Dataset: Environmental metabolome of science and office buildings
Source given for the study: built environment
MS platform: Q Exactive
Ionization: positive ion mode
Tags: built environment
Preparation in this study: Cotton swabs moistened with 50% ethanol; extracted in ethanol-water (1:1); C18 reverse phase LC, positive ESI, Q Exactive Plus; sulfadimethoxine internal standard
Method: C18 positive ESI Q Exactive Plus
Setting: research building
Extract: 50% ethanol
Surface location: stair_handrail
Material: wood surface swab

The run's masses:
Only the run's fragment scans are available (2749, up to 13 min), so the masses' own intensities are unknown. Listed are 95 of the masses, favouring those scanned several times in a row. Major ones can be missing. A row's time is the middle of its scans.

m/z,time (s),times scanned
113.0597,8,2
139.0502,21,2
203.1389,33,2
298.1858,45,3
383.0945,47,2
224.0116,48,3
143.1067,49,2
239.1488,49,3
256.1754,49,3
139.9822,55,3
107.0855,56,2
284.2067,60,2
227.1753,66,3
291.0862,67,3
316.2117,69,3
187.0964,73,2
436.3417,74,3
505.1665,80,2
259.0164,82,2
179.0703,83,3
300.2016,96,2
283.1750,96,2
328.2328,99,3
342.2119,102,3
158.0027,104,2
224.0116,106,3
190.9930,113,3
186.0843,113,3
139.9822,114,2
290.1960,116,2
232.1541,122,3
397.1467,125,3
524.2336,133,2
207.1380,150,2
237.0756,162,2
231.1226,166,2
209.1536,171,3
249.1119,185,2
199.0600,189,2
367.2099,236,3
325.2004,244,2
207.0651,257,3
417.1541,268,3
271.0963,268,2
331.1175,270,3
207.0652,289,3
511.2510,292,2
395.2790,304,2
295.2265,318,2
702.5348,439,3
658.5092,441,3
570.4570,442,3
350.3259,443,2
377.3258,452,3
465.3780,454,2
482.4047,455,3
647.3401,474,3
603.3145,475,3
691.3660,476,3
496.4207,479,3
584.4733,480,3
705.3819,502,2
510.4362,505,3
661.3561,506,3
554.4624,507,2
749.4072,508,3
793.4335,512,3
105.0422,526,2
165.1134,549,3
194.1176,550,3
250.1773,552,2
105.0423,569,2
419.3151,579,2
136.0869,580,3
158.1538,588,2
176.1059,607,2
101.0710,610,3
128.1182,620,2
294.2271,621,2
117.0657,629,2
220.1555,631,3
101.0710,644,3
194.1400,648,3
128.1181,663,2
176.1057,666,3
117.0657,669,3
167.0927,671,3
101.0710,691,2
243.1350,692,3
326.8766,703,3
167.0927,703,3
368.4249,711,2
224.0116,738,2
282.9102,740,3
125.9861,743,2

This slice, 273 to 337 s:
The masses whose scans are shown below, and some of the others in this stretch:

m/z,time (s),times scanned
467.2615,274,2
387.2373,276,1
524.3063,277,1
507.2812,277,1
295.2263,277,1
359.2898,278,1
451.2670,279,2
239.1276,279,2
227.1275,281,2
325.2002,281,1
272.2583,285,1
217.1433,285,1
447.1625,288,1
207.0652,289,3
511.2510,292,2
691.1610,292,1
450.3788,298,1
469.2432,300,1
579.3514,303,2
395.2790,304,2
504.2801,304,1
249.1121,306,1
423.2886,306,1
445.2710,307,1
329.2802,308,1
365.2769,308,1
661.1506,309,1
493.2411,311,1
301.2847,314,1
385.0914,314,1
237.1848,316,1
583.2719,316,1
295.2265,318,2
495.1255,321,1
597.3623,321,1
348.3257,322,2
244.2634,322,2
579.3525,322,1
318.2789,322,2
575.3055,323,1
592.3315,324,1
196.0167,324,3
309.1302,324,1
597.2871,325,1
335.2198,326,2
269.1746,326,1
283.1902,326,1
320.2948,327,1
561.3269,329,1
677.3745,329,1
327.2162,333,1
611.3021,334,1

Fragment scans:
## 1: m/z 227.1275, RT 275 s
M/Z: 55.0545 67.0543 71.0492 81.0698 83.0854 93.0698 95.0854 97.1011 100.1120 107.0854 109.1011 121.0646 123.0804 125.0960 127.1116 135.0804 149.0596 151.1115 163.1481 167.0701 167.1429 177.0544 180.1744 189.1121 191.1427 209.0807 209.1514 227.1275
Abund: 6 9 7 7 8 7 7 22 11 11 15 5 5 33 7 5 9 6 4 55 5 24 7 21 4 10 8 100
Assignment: The ion is C12H19O4+. Possibly formed in the source. (p = 0.99).
Fragment ions: 55.0545 C4H7+; 67.0543 C5H7+; 71.0492 C4H7O+; 81.0698 C6H9+; 83.0854 C6H11+; 93.0698 C7H9+; 95.0854 C7H11+; 97.1011 C7H13+; 107.0854 C8H11+; 109.1011 C8H13+; 121.0646 C8H9O+; 123.0804 C8H11O+; 125.0960 C8H13O+; 127.1116 C8H15O+; 135.0804 C9H11O+ (C3H8O3 lost); 149.0596 C9H9O2+; 151.1115 C10H15O+ (C2H4O3 lost); 167.0701 C9H11O3+ (C3H8O lost); 189.1121 C9H17O4+ (C3H2 lost); 227.1275 C12H19O4+ precursor

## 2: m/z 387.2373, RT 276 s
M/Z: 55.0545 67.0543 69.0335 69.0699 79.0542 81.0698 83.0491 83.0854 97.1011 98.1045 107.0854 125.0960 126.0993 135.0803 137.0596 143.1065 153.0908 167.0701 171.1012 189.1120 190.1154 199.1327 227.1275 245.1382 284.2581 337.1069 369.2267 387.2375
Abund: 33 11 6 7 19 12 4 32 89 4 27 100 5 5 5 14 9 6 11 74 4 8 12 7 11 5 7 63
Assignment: The ion is C20H35O7+. (p = 1.00).
Fragment ions: 55.0545 C4H7+; 67.0543 C5H7+; 69.0335 C4H5O+; 69.0699 C5H9+; 79.0542 C6H7+; 81.0698 C6H9+; 83.0491 C5H7O+; 83.0854 C6H11+; 97.1011 C7H13+; 107.0854 C8H11+; 125.0960 C8H13O+; 135.0803 C9H11O+; 137.0596 C8H9O2+; 143.1065 C8H15O2+; 153.0908 C9H13O2+; 167.0701 C9H11O3+; 171.1012 C9H15O3+; 189.1120 C9H17O4+; 199.1327 C11H19O3+; 227.1275 C12H19O4+; 245.1382 C12H21O5+; 369.2267 C20H33O6+ (H2O lost); 387.2375 C20H35O7+ precursor

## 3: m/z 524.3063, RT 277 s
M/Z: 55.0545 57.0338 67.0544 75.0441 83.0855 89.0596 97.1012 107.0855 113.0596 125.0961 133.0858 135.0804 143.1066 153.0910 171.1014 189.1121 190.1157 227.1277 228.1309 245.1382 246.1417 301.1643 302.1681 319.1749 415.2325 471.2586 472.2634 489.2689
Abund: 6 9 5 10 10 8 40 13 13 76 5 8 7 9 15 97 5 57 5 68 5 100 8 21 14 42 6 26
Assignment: Ion C24H46NO11+, likely [M+NH4]+ of C24H42O11; structure open. (p = 1.00).
Fragment ions: 55.0545 C4H7+; 57.0338 C3H5O+; 67.0544 C5H7+; 75.0441 C3H7O2+; 83.0855 C6H11+; 89.0596 C4H9O2+; 97.1012 C7H13+; 107.0855 C8H11+; 113.0596 C6H9O2+; 125.0961 C8H13O+; 133.0858 C6H13O3+; 135.0804 C9H11O+; 143.1066 C8H15O2+; 153.0910 C9H13O2+; 171.1014 C9H15O3+; 189.1121 C9H17O4+; 227.1277 C12H19O4+; 245.1382 C12H21O5+; 301.1643 C15H25O6+; 319.1749 C15H27O7+; 415.2325 C21H35O8+; 471.2586 C24H39O9+ (2 H2O + NH3 lost); 489.2689 C24H41O10+ (H2O + NH3 lost)

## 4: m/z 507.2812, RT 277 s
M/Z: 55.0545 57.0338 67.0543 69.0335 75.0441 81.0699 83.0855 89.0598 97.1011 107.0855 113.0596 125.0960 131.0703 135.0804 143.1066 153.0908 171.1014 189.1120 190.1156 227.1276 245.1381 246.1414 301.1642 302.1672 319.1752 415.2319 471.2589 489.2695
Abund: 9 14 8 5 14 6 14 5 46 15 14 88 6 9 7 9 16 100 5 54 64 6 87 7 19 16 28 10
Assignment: Comes out with scan 3, and together they fit one molecule, C24H42O11, as [M+NH4]+ there and [M+H]+ here. The ion is then C24H43O11+.
Fragment ions: 55.0545 C4H7+; 57.0338 C3H5O+; 67.0543 C5H7+; 69.0335 C4H5O+; 75.0441 C3H7O2+; 81.0699 C6H9+; 83.0855 C6H11+; 89.0598 C4H9O2+; 97.1011 C7H13+; 107.0855 C8H11+; 113.0596 C6H9O2+; 125.0960 C8H13O+; 131.0703 C6H11O3+; 135.0804 C9H11O+; 143.1066 C8H15O2+; 153.0908 C9H13O2+; 171.1014 C9H15O3+; 189.1120 C9H17O4+; 227.1276 C12H19O4+; 245.1381 C12H21O5+; 301.1642 C15H25O6+; 319.1752 C15H27O7+; 415.2319 C21H35O8+ (C3H8O3 lost); 471.2589 C24H39O9+ (2 H2O lost); 489.2695 C24H41O10+ (H2O lost)

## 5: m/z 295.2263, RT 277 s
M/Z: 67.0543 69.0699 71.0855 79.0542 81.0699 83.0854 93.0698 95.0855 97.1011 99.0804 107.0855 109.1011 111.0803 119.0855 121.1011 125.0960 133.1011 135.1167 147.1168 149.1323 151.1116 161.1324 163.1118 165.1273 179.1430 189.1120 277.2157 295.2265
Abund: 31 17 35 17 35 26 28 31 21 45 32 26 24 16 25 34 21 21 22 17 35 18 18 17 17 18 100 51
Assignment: The ion is C18H31O3+. (p = 1.00).
Fragment ions: 67.0543 C5H7+; 69.0699 C5H9+; 71.0855 C5H11+; 79.0542 C6H7+; 81.0699 C6H9+; 83.0854 C6H11+; 93.0698 C7H9+; 95.0855 C7H11+; 97.1011 C7H13+; 99.0804 C6H11O+; 107.0855 C8H11+; 109.1011 C8H13+; 111.0803 C7H11O+; 119.0855 C9H11+; 121.1011 C9H13+; 125.0960 C8H13O+; 133.1011 C10H13+; 135.1167 C10H15+; 147.1168 C11H15+; 149.1323 C11H17+; 151.1116 C10H15O+; 161.1324 C12H17+; 163.1118 C11H15O+; 165.1273 C11H17O+; 179.1430 C12H19O+; 277.2157 C18H29O2+ (H2O lost); 295.2265 C18H31O3+ precursor

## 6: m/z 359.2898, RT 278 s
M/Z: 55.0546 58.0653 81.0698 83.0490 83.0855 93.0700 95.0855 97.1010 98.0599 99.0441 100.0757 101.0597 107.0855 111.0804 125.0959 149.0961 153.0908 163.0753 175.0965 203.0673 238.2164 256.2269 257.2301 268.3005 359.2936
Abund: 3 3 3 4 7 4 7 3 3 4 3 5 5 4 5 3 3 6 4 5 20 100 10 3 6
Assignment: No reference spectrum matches. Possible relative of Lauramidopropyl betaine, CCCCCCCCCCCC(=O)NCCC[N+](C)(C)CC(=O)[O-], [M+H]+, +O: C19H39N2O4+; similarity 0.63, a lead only. Tentative formulas, best first: C19H39N2O4+ 0.48. Low-mass fragments fit 125.0959 C8H13O+, 95.0855 C7H11+, 83.0855 C6H11+.

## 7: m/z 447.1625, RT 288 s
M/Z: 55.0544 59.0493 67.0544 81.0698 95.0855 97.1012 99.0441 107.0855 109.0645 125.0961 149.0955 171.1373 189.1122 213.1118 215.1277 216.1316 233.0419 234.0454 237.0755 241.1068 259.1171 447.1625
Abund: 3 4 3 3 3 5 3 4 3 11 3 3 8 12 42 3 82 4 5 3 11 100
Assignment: Ion formula probably C21H28NaO9+. Another ion of the same compound would help confirm this. (p = 0.70).
Fragment ions: 59.0493 C3H7O+; 95.0855 C7H11+; 97.1012 C7H13+; 99.0441 C5H7O2+; 107.0855 C8H11+; 125.0961 C8H13O+; 189.1122 C9H17O4+; 213.1118 C11H17O4+; 215.1277 C11H19O4+; 233.0419 C10H10NaO5+; 237.0755 C12H13O5+; 259.1171 C12H19O6+; 447.1625 C21H28NaO9+ precursor

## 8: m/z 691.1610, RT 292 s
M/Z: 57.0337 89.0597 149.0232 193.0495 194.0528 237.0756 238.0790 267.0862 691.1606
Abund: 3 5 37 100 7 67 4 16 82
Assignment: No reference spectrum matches. Tentative formulas, best first: C30H31N2O17+ 0.26.

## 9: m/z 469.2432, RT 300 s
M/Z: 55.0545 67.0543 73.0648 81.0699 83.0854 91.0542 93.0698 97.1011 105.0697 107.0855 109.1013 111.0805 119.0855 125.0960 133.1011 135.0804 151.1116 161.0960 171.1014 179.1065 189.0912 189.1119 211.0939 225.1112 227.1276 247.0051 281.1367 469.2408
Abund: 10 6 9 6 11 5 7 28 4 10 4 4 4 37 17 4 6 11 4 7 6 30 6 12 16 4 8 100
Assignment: Ion formula probably C24H37O9+. (p = 0.57).
Fragment ions: 55.0545 C4H7+; 67.0543 C5H7+; 73.0648 C4H9O+; 81.0699 C6H9+; 83.0854 C6H11+; 91.0542 C7H7+; 93.0698 C7H9+; 97.1011 C7H13+; 105.0697 C8H9+; 107.0855 C8H11+; 109.1013 C8H13+; 111.0805 C7H11O+; 119.0855 C9H11+; 125.0960 C8H13O+; 133.1011 C10H13+; 135.0804 C9H11O+; 151.1116 C10H15O+; 161.0960 C11H13O+; 171.1014 C9H15O3+; 179.1065 C11H15O2+; 189.0912 C12H13O2+; 189.1119 C9H17O4+; 225.1112 C12H17O4+; 227.1276 C12H19O4+; 469.2408 C24H37O9+ precursor

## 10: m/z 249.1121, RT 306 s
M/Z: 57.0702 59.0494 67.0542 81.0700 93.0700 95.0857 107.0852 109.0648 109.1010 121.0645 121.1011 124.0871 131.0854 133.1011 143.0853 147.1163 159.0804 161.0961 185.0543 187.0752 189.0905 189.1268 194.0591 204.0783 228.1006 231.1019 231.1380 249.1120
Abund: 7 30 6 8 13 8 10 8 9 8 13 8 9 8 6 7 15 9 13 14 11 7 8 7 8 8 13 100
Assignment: The ion is C14H17O4+. This scan alone may not settle the call. (p = 0.97).
Fragment ions: 57.0702 C4H9+; 59.0494 C3H7O+; 67.0542 C5H7+; 81.0700 C6H9+; 93.0700 C7H9+; 95.0857 C7H11+; 107.0852 C8H11+; 109.0648 C7H9O+; 109.1010 C8H13+; 121.0645 C8H9O+; 121.1011 C9H13+; 131.0854 C10H11+; 133.1011 C10H13+; 143.0853 C11H11+; 147.1163 C11H15+; 159.0804 C11H11O+ (C3H6O3 lost); 161.0961 C11H13O+ (C3H4O3 lost); 187.0752 C12H11O2+ (C2H6O2 lost); 189.0905 C12H13O2+ (C2H4O2 lost); 204.0783 C12H12O3+•; 231.1019 C14H15O3+ (H2O lost); 249.1120 C14H17O4+ precursor

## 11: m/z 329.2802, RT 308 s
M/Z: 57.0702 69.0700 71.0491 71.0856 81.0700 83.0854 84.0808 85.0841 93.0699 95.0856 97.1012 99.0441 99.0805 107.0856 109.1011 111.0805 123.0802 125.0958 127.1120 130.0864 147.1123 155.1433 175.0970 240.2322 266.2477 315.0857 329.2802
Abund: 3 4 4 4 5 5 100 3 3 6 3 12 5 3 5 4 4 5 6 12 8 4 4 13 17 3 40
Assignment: Ion C18H37N2O3+, likely [M+H]+ of C18H36N2O3; structure open. (p = 0.87).
Chance of each structure for C18H36N2O3 [M+H]+: Lauroyl Lysine, CCCCCCCCCCCC(=O)NCCCCC(N)C(=O)O, p=0.26; Lys-C12:0, CCCCCCCCCCCC(=O)NC(CCCCN)C(=O)O, p=0.08; not listed, p=0.66
Fragment ions: 71.0856 C5H11+; 81.0700 C6H9+; 83.0854 C6H11+; 84.0808 C5H10N+; 95.0856 C7H11+; 99.0441 C5H7O2+; 99.0805 C6H11O+; 109.1011 C8H13+; 111.0805 C7H11O+; 125.0958 C8H13O+; 127.1120 C8H15O+; 130.0864 C6H12NO2+; 147.1123 C6H15N2O2+; 240.2322 C15H30NO+ (C3H7NO2 lost); 266.2477 C17H32NO+ (CH5NO2 lost); 329.2802 C18H37N2O3+ precursor

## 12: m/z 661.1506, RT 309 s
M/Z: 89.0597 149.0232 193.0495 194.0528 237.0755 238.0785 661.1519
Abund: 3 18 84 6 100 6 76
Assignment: Ion C32H30NaO14+, likely [M+Na]+ of C32H30O14; structure open. (p = 0.84).
Chance of each structure for C32H30O14 [M+Na]+: O=C(OCCO)c1ccc(C(=O)OCCOC(=O)c2ccc(C(=O)OCCOC(=O)c3ccc(C(=O)OCCO)cc3)cc2)cc1, p=0.46; O=C(OCCO)c1cccc(C(=O)OCCOC(=O)c2ccc(C(=O)OCCOC(=O)c3cccc(C(=O)OCCO)c3)cc2)c1, p=0.03; not listed, p=0.51
Fragment ions: 149.0232 C8H5O3+; 193.0495 C10H9O4+; 237.0755 C12H13O5+; 661.1519 C32H30NaO14+ precursor

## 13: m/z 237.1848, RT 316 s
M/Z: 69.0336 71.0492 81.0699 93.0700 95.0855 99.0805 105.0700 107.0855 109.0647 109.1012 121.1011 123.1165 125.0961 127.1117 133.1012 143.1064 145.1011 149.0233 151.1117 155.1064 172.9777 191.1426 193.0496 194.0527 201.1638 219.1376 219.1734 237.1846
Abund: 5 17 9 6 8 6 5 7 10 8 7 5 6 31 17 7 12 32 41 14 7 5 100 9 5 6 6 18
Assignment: Ion C15H25O2+, likely [M+H]+ of C15H24O2; structure open.

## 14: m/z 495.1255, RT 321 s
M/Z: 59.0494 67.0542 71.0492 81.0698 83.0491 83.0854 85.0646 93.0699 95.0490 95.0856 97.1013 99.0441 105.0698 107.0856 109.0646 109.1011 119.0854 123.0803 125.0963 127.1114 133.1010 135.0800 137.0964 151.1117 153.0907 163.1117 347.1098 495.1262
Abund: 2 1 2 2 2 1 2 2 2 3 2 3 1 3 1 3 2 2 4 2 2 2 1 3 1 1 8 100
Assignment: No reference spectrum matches. Tentative formulas, best first: C24H24NaO10+ 0.36. Low-mass fragments fit 163.1117 C11H15O+, 151.1117 C10H15O+, 137.0964 C9H13O+, 135.0800 C9H11O+, 133.1010 C10H13+, 127.1114 C8H15O+, 125.0963 C8H13O+, 123.0803 C8H11O+, 119.0854 C9H11+, 109.1011 C8H13+, 109.0646 C7H9O+, 107.0856 C8H11+, 105.0698 C8H9+, 99.0441 C5H7O2+, 97.1013 C7H13+, 95.0856 C7H11+, 95.0490 C6H7O+, 93.0699 C7H9+, 85.0646 C5H9O+, 83.0854 C6H11+, 83.0491 C5H7O+, 81.0698 C6H9+, 71.0492 C4H7O+, 67.0542 C5H7+, 59.0494 C3H7O+.

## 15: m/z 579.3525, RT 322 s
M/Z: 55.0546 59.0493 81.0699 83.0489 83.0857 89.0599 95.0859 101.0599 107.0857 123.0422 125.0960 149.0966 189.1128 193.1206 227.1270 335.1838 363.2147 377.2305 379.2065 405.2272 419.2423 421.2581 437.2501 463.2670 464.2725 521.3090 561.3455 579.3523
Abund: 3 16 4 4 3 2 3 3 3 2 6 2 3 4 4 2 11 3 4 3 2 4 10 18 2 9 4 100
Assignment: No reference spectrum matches. No formula scored well. Low-mass fragments fit 149.0966 C10H13O+, 125.0960 C8H13O+, 107.0857 C8H11+, 101.0599 C5H9O2+, 95.0859 C7H11+, 89.0599 C4H9O2+, 83.0857 C6H11+, 83.0489 C5H7O+, 81.0699 C6H9+, 59.0493 C3H7O+, 55.0546 C4H7+.

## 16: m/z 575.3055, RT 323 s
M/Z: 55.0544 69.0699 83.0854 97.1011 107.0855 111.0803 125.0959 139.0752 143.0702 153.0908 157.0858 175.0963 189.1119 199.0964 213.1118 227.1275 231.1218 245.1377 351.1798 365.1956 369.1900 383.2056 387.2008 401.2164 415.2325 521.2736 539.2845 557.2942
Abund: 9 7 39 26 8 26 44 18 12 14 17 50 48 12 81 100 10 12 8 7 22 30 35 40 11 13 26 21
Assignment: The ion is C28H47O12+. (p = 1.00).
Fragment ions: 55.0544 C4H7+; 69.0699 C5H9+; 83.0854 C6H11+; 97.1011 C7H13+; 107.0855 C8H11+; 111.0803 C7H11O+; 125.0959 C8H13O+; 139.0752 C8H11O2+; 143.0702 C7H11O3+; 153.0908 C9H13O2+; 157.0858 C8H13O3+; 175.0963 C8H15O4+; 189.1119 C9H17O4+; 199.0964 C10H15O4+; 213.1118 C11H17O4+; 227.1275 C12H19O4+; 231.1218 C11H19O5+; 245.1377 C12H21O5+; 351.1798 C19H27O6+; 365.1956 C20H29O6+; 369.1900 C19H29O7+; 383.2056 C20H31O7+; 387.2008 C19H31O8+; 401.2164 C20H33O8+; 415.2325 C21H35O8+; 521.2736 C28H41O9+ (3 H2O lost); 539.2845 C28H43O10+ (2 H2O lost); 557.2942 C28H45O11+ (H2O lost)

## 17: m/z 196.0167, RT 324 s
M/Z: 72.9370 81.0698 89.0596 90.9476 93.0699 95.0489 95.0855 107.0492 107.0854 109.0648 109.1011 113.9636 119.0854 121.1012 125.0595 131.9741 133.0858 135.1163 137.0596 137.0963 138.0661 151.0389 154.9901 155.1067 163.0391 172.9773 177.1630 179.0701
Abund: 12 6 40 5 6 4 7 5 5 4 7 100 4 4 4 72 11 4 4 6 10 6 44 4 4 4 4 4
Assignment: Likely iron adduct ion: FeC6H10N3O+. (p = 0.60)

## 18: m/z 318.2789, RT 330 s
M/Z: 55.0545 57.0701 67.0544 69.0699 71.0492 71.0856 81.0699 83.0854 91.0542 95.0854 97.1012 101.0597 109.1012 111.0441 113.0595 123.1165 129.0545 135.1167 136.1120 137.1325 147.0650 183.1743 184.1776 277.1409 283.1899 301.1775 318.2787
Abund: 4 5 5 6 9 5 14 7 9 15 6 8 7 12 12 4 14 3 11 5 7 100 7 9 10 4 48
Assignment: Ion C21H36NO+, likely [M]+ of C21H36NO; structure open. (p = 0.76).
Chance of each structure for C21H36NO [M]+: CCCCCCCCC(=O)CCC[N+](C)(C)Cc1ccccc1 (in silico), p=0.13; not listed, p=0.87
Fragment ions: 57.0701 C4H9+; 67.0544 C5H7+; 69.0699 C5H9+; 71.0492 C4H7O+; 71.0856 C5H11+; 81.0699 C6H9+; 83.0854 C6H11+; 91.0542 C7H7+; 95.0854 C7H11+; 97.1012 C7H13+; 109.1012 C8H13+; 136.1120 C9H14N+; 137.1325 C10H17+; 183.1743 C12H23O+; 318.2787 C21H36NO+ precursor

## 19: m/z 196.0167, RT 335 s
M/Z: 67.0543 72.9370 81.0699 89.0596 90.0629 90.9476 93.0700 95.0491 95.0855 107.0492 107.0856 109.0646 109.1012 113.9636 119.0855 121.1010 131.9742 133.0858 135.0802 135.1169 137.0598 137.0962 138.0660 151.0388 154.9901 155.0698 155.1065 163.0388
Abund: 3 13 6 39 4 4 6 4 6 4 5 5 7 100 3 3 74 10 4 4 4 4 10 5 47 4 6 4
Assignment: Likely iron adduct ion: FeC6H10N3O+. (p = 0.60)

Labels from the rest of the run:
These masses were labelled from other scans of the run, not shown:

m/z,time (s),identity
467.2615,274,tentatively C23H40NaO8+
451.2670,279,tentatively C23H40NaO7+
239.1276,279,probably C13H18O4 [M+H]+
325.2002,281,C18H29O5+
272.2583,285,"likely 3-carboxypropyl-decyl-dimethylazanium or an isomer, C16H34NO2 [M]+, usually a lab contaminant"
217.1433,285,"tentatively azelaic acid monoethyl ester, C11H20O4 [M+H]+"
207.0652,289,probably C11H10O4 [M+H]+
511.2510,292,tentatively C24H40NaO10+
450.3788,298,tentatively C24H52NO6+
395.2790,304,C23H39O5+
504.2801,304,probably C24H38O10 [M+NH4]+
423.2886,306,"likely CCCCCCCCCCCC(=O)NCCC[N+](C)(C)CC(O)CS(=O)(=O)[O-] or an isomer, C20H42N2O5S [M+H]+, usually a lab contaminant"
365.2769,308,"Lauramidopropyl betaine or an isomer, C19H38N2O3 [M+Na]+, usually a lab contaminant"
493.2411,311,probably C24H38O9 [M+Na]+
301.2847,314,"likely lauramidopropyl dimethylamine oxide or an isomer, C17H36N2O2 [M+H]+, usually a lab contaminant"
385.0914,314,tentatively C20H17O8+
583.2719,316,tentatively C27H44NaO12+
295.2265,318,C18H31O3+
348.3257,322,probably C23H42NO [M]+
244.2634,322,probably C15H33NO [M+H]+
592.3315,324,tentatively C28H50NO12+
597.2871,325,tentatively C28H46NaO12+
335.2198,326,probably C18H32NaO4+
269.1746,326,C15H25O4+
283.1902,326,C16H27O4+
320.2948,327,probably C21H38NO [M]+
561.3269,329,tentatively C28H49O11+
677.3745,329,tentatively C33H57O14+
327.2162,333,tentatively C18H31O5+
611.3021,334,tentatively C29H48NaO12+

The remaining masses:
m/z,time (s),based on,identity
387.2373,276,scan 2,C20H35O7+
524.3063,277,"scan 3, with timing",probably [M+NH4]+ of the molecule that gives 507.2812 (C24H42O11)
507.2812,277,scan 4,probably C24H42O11 [M+H]+
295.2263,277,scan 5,C18H31O3+
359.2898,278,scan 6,no label
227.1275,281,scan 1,C12H19O4+
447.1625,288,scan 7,tentatively C21H28NaO9+
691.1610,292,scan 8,no label
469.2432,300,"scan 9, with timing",probably [M+H-H2O]+ of the molecule that gives 504.2801 (C24H38O10)
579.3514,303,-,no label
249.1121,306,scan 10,probably C14H17O4+
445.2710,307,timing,"probably [M+Na]+ of the molecule that gives 423.2886 (C20H42N2O5S), usually a lab contaminant"
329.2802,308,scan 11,probably C18H36N2O3 [M+H]+
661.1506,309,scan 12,probably C32H30O14 [M+Na]+
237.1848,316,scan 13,probably C15H24O2 [M+H]+
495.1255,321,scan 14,no label
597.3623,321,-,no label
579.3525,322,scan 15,no label
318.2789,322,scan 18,probably C21H36NO [M]+
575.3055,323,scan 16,C28H47O12+
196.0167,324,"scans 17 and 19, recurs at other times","probably an iron adduct ion (perhaps background, or a peak's tail)"
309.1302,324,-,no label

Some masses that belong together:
- At 277 s, 2 masses probably come from one molecule, C24H42O11: 507.2812 [M+H]+ and 524.3063 [M+NH4]+.
- At 304 s, 2 masses probably come from one molecule, C24H38O10: 504.2801 [M+NH4]+ and 469.2432 [M+H-H2O]+.
- At 306 s, 2 masses probably come from one molecule, likely CCCCCCCCCCCC(=O)NCCC[N+](C)(C)CC(O)CS(=O)(=O)[O-] or an isomer (C20H42N2O5S), usually a lab contaminant: 423.2886 [M+H]+ and 445.2710 [M+Na]+.